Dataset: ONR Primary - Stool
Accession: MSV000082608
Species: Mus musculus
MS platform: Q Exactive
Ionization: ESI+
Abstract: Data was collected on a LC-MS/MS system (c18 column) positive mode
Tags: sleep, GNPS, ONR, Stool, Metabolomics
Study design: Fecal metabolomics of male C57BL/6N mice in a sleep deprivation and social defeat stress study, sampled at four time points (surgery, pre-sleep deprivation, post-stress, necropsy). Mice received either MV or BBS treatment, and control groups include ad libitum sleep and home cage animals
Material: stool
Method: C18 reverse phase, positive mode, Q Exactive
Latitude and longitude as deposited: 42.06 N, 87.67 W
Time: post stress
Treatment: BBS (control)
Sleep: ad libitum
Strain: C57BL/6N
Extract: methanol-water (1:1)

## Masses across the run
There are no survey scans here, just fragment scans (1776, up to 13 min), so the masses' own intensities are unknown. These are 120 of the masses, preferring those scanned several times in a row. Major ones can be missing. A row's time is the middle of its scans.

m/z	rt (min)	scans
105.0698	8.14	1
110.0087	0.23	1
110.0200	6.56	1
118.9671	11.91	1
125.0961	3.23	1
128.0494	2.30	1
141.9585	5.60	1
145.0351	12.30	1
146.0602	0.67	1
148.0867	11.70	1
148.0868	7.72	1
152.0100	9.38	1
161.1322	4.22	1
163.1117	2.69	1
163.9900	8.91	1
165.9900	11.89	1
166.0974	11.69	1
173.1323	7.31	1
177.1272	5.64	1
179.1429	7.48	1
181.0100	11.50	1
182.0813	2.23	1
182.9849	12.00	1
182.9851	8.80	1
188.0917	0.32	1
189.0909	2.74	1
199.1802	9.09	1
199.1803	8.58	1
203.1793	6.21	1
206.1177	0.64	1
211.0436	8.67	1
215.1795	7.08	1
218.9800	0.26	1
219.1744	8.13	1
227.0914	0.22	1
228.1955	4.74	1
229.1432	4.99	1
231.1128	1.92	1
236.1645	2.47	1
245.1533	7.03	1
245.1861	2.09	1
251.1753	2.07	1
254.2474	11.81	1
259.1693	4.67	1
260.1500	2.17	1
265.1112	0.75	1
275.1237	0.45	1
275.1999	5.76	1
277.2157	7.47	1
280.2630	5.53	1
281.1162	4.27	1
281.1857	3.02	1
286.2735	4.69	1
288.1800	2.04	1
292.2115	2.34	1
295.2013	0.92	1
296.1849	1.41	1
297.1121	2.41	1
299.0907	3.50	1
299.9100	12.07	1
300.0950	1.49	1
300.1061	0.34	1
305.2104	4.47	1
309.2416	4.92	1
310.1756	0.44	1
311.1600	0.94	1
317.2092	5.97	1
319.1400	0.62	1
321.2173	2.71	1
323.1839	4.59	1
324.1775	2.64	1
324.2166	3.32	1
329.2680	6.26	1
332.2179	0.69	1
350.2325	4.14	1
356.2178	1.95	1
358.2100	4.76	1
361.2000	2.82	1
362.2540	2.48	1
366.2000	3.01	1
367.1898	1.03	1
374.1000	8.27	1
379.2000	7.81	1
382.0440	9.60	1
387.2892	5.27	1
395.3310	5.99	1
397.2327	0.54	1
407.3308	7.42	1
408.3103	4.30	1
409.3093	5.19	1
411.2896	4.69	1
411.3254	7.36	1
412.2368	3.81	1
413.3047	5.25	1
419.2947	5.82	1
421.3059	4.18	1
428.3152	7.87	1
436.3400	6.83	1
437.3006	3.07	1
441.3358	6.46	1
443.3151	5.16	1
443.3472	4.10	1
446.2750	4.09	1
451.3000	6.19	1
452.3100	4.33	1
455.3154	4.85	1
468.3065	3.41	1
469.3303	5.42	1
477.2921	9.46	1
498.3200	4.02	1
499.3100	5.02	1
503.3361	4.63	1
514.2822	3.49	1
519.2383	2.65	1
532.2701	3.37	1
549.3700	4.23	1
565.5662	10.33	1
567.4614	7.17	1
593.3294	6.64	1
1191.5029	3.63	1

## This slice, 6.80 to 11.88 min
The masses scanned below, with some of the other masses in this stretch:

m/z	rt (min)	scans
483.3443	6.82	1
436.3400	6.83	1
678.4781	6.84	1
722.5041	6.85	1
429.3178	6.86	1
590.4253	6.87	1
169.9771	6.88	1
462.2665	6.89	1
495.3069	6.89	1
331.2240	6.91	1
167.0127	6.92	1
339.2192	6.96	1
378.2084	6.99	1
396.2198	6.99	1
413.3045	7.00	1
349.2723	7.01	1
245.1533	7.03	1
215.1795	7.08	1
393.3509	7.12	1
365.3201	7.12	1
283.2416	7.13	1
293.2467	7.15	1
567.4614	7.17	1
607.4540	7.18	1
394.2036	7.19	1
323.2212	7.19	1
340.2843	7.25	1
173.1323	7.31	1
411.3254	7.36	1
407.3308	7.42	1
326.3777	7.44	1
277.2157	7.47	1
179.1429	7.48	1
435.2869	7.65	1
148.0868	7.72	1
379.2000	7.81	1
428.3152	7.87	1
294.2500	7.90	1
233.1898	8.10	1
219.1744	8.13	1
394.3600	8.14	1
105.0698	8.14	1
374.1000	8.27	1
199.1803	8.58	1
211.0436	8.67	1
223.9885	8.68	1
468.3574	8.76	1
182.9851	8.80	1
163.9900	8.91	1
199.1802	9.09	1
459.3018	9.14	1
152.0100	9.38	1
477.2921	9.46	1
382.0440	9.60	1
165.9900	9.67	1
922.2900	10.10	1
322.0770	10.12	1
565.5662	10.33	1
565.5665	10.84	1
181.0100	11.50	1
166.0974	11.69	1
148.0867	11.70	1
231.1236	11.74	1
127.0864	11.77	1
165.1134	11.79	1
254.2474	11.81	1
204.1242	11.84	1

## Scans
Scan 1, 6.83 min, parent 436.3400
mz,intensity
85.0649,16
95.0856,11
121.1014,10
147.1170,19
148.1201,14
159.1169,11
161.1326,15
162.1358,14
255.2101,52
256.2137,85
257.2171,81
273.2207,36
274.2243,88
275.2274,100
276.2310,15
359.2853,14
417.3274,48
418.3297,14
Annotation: Small ions: 161.1326 C12H17+, 159.1169 C12H15+, 147.1170 C11H15+, 121.1014 C9H13+, 95.0856 C7H11+, 85.0649 C5H9O+.

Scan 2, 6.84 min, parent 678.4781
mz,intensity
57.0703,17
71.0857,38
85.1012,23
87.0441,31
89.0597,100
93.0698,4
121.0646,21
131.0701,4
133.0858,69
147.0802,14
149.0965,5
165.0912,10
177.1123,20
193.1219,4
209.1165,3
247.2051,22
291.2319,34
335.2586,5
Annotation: C35H68NO11+; most likely C35H64O11 as [M+NH4]+. No structure assigned. (p = 0.98).
Chance of each structure for C35H64O11 [M+NH4]+: CCCCCCCCCc1ccc(OCCOCCOCCOCCOCCOCCOCCOCCOCCOCCO)cc1, p=29%; CCCCCCC(C)(C)c1ccc(OCCOCCOCCOCCOCCOCCOCCOCCOCCOCCO)cc1, p=14%; CC(C)C(C)CC(C)(C)c1ccc(OCCOCCOCCOCCOCCOCCOCCOCCOCCOCCO)cc1, p=6%; CC(C)CCCCCCc1ccc(OCCOCCOCCOCCOCCOCCOCCOCCOCCOCCO)cc1, p=3%; not listed, p=48%
Annotated peaks: 335.2586: C21H35O3+; 291.2319: C19H31O2+; 247.2051: C17H27O+; 193.1219: C12H17O2+; 177.1123: C8H17O4+; 165.0912: C10H13O2+; 149.0965: C10H13O+; 147.0802: C10H11O+; 133.0858: C6H13O3+; 121.0646: C8H9O+; 89.0597: C4H9O2+; 87.0441: C4H7O2+; 85.1012: C6H13+; 71.0857: C5H11+; 57.0703: C4H9+

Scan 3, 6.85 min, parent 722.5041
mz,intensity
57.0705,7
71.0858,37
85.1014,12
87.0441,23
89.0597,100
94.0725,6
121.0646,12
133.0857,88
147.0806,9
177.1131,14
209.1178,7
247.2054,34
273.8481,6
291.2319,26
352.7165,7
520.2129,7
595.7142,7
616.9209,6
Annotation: [M+NH4]+ of C37H68O12; a weak lead is CCCCCCCCCc1ccc(OCCOCCOCCOCCOCCOCCOCCOCCOCCOCCOCCO)cc1 or something close to it. (p = 0.52).
Chance of each structure for C37H68O12 [M+NH4]+: CCCCCCCCCc1ccc(OCCOCCOCCOCCOCCOCCOCCOCCOCCOCCOCCO)cc1, p=37%; CCCCCCC(C)(C)c1ccc(OCCOCCOCCOCCOCCOCCOCCOCCOCCOCCOCCO)cc1, p=11%; CCC(C)CCC(CC)c1ccc(OCCOCCOCCOCCOCCOCCOCCOCCOCCOCCOCCO)cc1, p=6%; not listed, p=46%
Annotated peaks: 291.2319: C19H31O2+; 247.2054: C17H27O+; 209.1178: C12H17O3+; 147.0806: C10H11O+; 133.0857: C6H13O3+; 121.0646: C8H9O+; 89.0597: C4H9O2+; 87.0441: C4H7O2+; 85.1014: C6H13+; 71.0858: C5H11+; 57.0705: C4H9+

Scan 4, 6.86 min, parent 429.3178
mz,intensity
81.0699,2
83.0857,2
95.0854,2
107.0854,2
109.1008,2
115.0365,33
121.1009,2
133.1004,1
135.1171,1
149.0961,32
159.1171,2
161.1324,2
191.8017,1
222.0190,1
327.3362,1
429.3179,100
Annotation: C22H46NaO6+; most likely C22H46O6 as [M+Na]+. No structure assigned. (p = 0.73).
Annotated peaks: 429.3179: precursor; 161.1324: C12H17+; 159.1171: C12H15+; 149.0961: C10H13O+; 121.1009: C9H13+; 115.0365: C3H8NaO3+; 109.1008: C8H13+; 107.0854: C8H11+; 95.0854: C7H11+; 83.0857: C6H11+; 81.0699: C6H9+

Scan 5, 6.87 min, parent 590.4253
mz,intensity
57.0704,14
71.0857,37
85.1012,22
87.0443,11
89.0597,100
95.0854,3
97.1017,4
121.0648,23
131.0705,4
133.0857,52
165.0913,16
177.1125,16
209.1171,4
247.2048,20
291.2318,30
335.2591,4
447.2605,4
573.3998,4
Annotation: [M+NH4]+ of C31H56O9; a weak lead is CCCCCCCCCc1ccc(OCCOCCOCCOCCOCCOCCOCCOCCO)cc1 or something close to it. (p = 0.53).
Chance of each structure for C31H56O9 [M+NH4]+: CCCCCCCCCc1ccc(OCCOCCOCCOCCOCCOCCOCCOCCO)cc1, p=42%; CCCCCCC(C)(C)c1ccc(OCCOCCOCCOCCOCCOCCOCCOCCO)cc1, p=7%; CCC(C)CCC(CC)c1ccc(OCCOCCOCCOCCOCCOCCOCCOCCO)cc1, p=3%; not listed, p=48%
Annotated peaks: 573.3998: C31H57O9+; 291.2318: C19H31O2+; 247.2048: C17H27O+; 165.0913: C10H13O2+; 131.0705: C6H11O3+; 121.0648: C8H9O+; 97.1017: C7H13+; 87.0443: C4H7O2+; 85.1012: C6H13+; 71.0857: C5H11+; 57.0704: C4H9+

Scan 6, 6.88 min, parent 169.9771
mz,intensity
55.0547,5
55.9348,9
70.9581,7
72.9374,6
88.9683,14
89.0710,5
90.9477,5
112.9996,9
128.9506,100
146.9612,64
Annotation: Likely inorganic or metal-containing ion. (p = 0.80)

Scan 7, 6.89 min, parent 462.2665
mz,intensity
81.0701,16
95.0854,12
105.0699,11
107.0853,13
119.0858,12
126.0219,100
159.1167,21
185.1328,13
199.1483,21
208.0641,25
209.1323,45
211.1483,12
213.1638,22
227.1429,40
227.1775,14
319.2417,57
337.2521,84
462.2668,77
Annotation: Tentative composition C26H40NO4S+. (p = 0.64).
Annotated peaks: 462.2668: precursor; 337.2521: C24H33O+; 319.2417: C24H31+; 227.1429: C16H19O+; 213.1638: C16H21+; 211.1483: C16H19+; 209.1323: C16H17+; 208.0641: C7H14NO4S+; 199.1483: C15H19+; 185.1328: C14H17+; 159.1167: C12H15+; 126.0219: C2H8NO3S+; 119.0858: C9H11+; 107.0853: C8H11+; 105.0699: C8H9+; 95.0854: C7H11+; 81.0701: C6H9+

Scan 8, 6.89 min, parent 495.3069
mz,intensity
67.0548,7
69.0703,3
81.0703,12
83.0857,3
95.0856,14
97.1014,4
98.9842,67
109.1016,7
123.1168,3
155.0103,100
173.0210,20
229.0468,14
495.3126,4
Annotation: C24H48O8P+; most likely C24H47O8P as [M+H]+. No structure assigned. (p = 0.99).
Annotated peaks: 495.3126: precursor; 229.0468: C6H14O7P+; 173.0210: C3H10O6P+; 155.0103: C3H8O5P+; 109.1016: C8H13+; 98.9842: H4O4P+; 95.0856: C7H11+; 81.0703: C6H9+; 67.0548: C5H7+

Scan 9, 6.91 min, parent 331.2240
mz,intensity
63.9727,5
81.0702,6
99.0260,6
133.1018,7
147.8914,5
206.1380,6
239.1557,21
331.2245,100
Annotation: The ion is C19H32NaO3+. This ion alone may not settle the call.

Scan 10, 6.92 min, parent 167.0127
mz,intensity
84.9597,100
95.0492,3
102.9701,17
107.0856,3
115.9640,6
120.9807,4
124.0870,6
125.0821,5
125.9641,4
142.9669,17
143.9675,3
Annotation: Likely inorganic or metal-containing ion. (p = 0.80)

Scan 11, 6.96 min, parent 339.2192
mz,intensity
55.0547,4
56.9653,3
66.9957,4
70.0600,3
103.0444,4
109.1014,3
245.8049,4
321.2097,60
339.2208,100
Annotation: Mass differences fit H2O to 321.2097. Small ions: 109.1014 C8H13+, 55.0547 C4H7+. Candidate ion formulas, none certain: C19H32ClN2O+ 0.13.

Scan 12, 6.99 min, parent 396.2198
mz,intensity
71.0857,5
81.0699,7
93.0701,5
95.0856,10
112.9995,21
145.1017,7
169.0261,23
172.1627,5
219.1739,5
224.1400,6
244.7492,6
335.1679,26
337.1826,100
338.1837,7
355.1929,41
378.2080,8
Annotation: Candidate ion formulas, none certain: C21H34NO4S+ 0.79. If C21H34NO4S+: fragment formulas: 355.1929 C19H31O4S+, 337.1826 C19H29O3S+, 335.1679 C19H27O3S+, 219.1739 C15H23O+, 145.1017 C11H13+, 95.0856 C7H11+, 93.0701 C7H9+, 81.0699 C6H9+, 71.0857 C5H11+.

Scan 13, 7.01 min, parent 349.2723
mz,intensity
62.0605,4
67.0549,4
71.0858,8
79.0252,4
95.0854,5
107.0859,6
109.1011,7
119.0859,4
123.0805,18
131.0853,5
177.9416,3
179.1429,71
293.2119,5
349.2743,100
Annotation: C22H37O3+; most likely C22H36O3 as [M+H]+. No structure assigned. (p = 0.88).
Chance of each structure for C22H36O3 [M+H]+: 12,15-Epoxy-13,14-dimethyleicosa-10,12,14-trienoic acid, CCCCCc1oc(C=CCCCCCCCCC(=O)O)c(C)c1C, p=53%; not listed, p=47%
Annotated peaks: 349.2743: precursor; 293.2119: C18H29O3+; 179.1429: C12H19O+; 131.0853: C10H11+; 123.0805: C8H11O+; 119.0859: C9H11+; 109.1011: C8H13+; 107.0859: C8H11+; 95.0854: C7H11+; 71.0858: C5H11+; 67.0549: C5H7+

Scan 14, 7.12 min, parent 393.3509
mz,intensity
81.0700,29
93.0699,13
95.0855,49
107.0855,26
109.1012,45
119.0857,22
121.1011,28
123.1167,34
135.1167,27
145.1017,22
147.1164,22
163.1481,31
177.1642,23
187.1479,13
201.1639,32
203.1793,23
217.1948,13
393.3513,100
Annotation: Tentative composition C29H45+. (p = 0.86).
Annotated peaks: 393.3513: precursor; 217.1948: C16H25+; 203.1793: C15H23+; 201.1639: C15H21+; 187.1479: C14H19+; 177.1642: C13H21+; 163.1481: C12H19+; 147.1164: C11H15+; 145.1017: C11H13+; 135.1167: C10H15+; 123.1167: C9H15+; 121.1011: C9H13+; 119.0857: C9H11+; 109.1012: C8H13+; 107.0855: C8H11+; 95.0855: C7H11+; 93.0699: C7H9+; 81.0700: C6H9+

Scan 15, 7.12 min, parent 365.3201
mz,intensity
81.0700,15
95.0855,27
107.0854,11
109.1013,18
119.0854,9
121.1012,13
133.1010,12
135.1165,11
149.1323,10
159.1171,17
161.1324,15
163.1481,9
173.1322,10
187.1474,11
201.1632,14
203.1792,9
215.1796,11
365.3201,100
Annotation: Tentative composition C27H41+. (p = 0.88).
Annotated peaks: 365.3201: precursor; 215.1796: C16H23+; 203.1792: C15H23+; 201.1632: C15H21+; 187.1474: C14H19+; 173.1322: C13H17+; 163.1481: C12H19+; 161.1324: C12H17+; 159.1171: C12H15+; 149.1323: C11H17+; 135.1165: C10H15+; 133.1010: C10H13+; 121.1012: C9H13+; 119.0854: C9H11+; 109.1013: C8H13+; 107.0854: C8H11+; 95.0855: C7H11+; 81.0700: C6H9+

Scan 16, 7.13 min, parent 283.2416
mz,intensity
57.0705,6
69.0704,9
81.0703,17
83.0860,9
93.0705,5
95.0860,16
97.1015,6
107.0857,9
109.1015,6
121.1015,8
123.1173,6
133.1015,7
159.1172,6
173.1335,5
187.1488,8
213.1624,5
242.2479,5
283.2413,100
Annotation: Tentative composition C21H31+. (p = 0.83).
Chance of each structure: pregnenediol, CC(O)C1CCC2C3CC=C4CC(O)CCC4(C)C3CCC12C as [M+H-2H2O]+, p=16%; Pregn-4-ene-3,20-diol, CC(O)C1CCC2C3CCC4=CC(O)CCC4(C)C3CCC12C as [M+H-2H2O]+, p=4%; C=CC1CCC2C3CC=C4CC(O)CCC4(C)C3CCC12C as [M+H-H2O]+, p=4%; C=C=CC1CCC2C3CCC4=CCCCC4C3CCC12C as [M+H]+, p=3%; not listed, p=73%
Annotated peaks: 283.2413: precursor; 187.1488: C14H19+; 159.1172: C12H15+; 133.1015: C10H13+; 123.1173: C9H15+; 121.1015: C9H13+; 109.1015: C8H13+; 107.0857: C8H11+; 97.1015: C7H13+; 95.0860: C7H11+; 93.0705: C7H9+; 83.0860: C6H11+; 81.0703: C6H9+; 69.0704: C5H9+; 57.0705: C4H9+

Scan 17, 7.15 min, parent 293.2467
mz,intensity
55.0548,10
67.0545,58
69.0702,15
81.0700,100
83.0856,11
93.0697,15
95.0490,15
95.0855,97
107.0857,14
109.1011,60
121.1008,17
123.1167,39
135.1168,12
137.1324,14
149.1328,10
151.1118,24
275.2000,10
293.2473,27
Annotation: Tentatively the lipid FA 18:3 methyl ester (C19H32O2, [M+H]+). (p = 0.84).
Annotated peaks: 293.2473: precursor; 151.1118: C10H15O+; 149.1328: C11H17+; 137.1324: C10H17+; 135.1168: C10H15+; 123.1167: C9H15+; 121.1008: C9H13+; 109.1011: C8H13+; 107.0857: C8H11+; 95.0855: C7H11+; 95.0490: C6H7O+; 93.0697: C7H9+; 83.0856: C6H11+; 81.0700: C6H9+; 69.0702: C5H9+; 67.0545: C5H7+; 55.0548: C4H7+

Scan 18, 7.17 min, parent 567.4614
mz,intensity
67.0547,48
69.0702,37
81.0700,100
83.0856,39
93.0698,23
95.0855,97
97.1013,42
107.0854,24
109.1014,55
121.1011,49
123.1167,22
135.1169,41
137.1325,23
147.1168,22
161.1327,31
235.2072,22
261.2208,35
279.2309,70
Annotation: Tentative composition C34H63O6+. (p = 0.53).
Annotated peaks: 279.2309: C18H31O2+; 261.2208: C18H29O+; 161.1327: C12H17+; 147.1168: C11H15+; 137.1325: C10H17+; 135.1169: C10H15+; 123.1167: C9H15+; 121.1011: C9H13+; 109.1014: C8H13+; 107.0854: C8H11+; 97.1013: C7H13+; 95.0855: C7H11+; 93.0698: C7H9+; 83.0856: C6H11+; 81.0700: C6H9+; 69.0702: C5H9+; 67.0547: C5H7+

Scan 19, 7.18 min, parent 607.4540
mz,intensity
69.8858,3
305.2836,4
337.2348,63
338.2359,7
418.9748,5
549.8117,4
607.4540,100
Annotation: Tentative composition C34H64NaO7+. A better scan would help confirm this. (p = 0.86).
Annotated peaks: 607.4540: precursor; 337.2348: C18H34NaO4+; 305.2836: C21H37O+

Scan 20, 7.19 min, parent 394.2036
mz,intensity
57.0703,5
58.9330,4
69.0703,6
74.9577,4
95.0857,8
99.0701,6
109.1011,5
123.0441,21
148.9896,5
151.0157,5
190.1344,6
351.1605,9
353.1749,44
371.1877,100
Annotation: Small ions: 123.0441 C7H7O2+, 109.1011 C8H13+, 95.0857 C7H11+, 69.0703 C5H9+, 57.0703 C4H9+.

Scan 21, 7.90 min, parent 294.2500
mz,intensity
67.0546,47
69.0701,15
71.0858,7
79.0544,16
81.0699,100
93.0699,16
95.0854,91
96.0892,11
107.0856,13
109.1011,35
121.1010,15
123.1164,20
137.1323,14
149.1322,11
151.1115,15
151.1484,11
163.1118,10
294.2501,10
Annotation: Tentatively the lipid FA 18:3 methyl ester (C19H32O2, [M+H]+). What was isolated is the M+1 isotope of that ion. (p = 0.64)

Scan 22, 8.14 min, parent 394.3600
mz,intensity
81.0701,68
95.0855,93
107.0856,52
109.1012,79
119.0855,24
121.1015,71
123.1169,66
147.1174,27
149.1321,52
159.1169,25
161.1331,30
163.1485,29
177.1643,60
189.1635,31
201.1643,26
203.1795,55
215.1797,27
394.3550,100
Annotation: Small ions: 163.1485 C12H19+, 161.1331 C12H17+, 159.1169 C12H15+, 149.1321 C11H17+, 147.1174 C11H15+, 123.1169 C9H15+, 121.1015 C9H13+, 119.0855 C9H11+, 109.1012 C8H13+, 107.0856 C8H11+, 95.0855 C7H11+, 81.0701 C6H9+.

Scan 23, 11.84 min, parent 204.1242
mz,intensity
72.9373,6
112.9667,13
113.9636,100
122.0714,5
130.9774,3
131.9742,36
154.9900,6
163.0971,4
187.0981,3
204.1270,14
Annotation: Tentative composition C10H14N5+. This ion alone may not settle the call. Some main peaks are unassigned, so the spectrum may be mixed.

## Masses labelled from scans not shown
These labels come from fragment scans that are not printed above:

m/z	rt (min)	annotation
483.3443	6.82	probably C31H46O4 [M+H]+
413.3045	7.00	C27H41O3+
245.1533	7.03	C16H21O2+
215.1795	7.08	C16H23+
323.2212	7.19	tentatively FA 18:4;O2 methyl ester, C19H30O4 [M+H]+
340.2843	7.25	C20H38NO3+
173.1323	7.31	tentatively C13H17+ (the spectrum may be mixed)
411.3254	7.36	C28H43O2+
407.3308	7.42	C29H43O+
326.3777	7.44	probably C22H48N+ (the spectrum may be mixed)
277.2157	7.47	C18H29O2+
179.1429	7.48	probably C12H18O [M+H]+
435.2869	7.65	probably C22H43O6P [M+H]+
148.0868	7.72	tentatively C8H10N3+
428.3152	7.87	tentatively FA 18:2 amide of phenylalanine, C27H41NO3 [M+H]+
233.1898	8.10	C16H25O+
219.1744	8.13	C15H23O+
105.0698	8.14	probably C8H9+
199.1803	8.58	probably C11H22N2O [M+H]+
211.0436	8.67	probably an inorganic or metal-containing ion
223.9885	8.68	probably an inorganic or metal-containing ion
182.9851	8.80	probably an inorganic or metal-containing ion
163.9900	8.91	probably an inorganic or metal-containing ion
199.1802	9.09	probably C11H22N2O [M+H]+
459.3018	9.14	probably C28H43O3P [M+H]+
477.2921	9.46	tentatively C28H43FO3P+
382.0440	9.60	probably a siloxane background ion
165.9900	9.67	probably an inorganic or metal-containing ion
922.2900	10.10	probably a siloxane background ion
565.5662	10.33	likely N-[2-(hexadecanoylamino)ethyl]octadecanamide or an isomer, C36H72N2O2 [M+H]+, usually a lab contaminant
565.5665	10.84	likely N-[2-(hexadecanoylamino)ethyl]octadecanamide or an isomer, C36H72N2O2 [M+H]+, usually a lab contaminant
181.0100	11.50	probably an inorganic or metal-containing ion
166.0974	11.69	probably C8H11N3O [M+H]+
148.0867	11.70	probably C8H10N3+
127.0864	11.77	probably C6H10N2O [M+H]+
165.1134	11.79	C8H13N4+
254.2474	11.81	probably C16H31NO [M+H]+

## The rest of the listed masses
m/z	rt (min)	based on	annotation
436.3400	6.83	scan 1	unknown
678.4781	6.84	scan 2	probably C35H64O11 [M+NH4]+, in a PEG-type series, so probably a contaminant
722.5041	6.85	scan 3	tentatively CCCCCCCCCc1ccc(OCCOCCOCCOCCOCCOCCOCCOCCOCCOCCOCCO)cc1 or an isomer, C37H68O12 [M+NH4]+, usually a lab contaminant
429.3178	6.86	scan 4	probably C22H46O6 [M+Na]+
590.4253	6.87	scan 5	tentatively CCCCCCCCCc1ccc(OCCOCCOCCOCCOCCOCCOCCOCCO)cc1 or an isomer, C31H56O9 [M+NH4]+, usually a lab contaminant
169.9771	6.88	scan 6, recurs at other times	probably an inorganic or metal-containing ion (perhaps background, or a peak's tail)
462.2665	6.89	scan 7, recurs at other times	tentatively C26H40NO4S+ (perhaps background, or a peak's tail)
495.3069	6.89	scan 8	probably C24H47O8P [M+H]+
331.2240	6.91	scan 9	probably C19H32NaO3+
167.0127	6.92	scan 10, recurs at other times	probably an inorganic or metal-containing ion (perhaps background, or a peak's tail)
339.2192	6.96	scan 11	unknown
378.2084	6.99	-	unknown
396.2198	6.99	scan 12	unknown
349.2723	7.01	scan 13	probably C22H36O3 [M+H]+
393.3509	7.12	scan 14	tentatively C29H45+
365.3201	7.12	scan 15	tentatively C27H41+
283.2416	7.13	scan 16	tentatively C21H31+
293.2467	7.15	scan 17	tentatively FA 18:3 methyl ester, C19H32O2 [M+H]+
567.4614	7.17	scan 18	tentatively C34H63O6+
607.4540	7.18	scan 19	tentatively C34H64NaO7+
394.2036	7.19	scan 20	unknown
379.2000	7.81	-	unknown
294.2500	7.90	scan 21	perhaps an isotope peak of C19H33O2+
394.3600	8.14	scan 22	unknown
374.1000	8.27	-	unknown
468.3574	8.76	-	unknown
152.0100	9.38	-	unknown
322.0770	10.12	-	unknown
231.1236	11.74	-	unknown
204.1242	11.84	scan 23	tentatively C10H14N5+ (the spectrum may be mixed)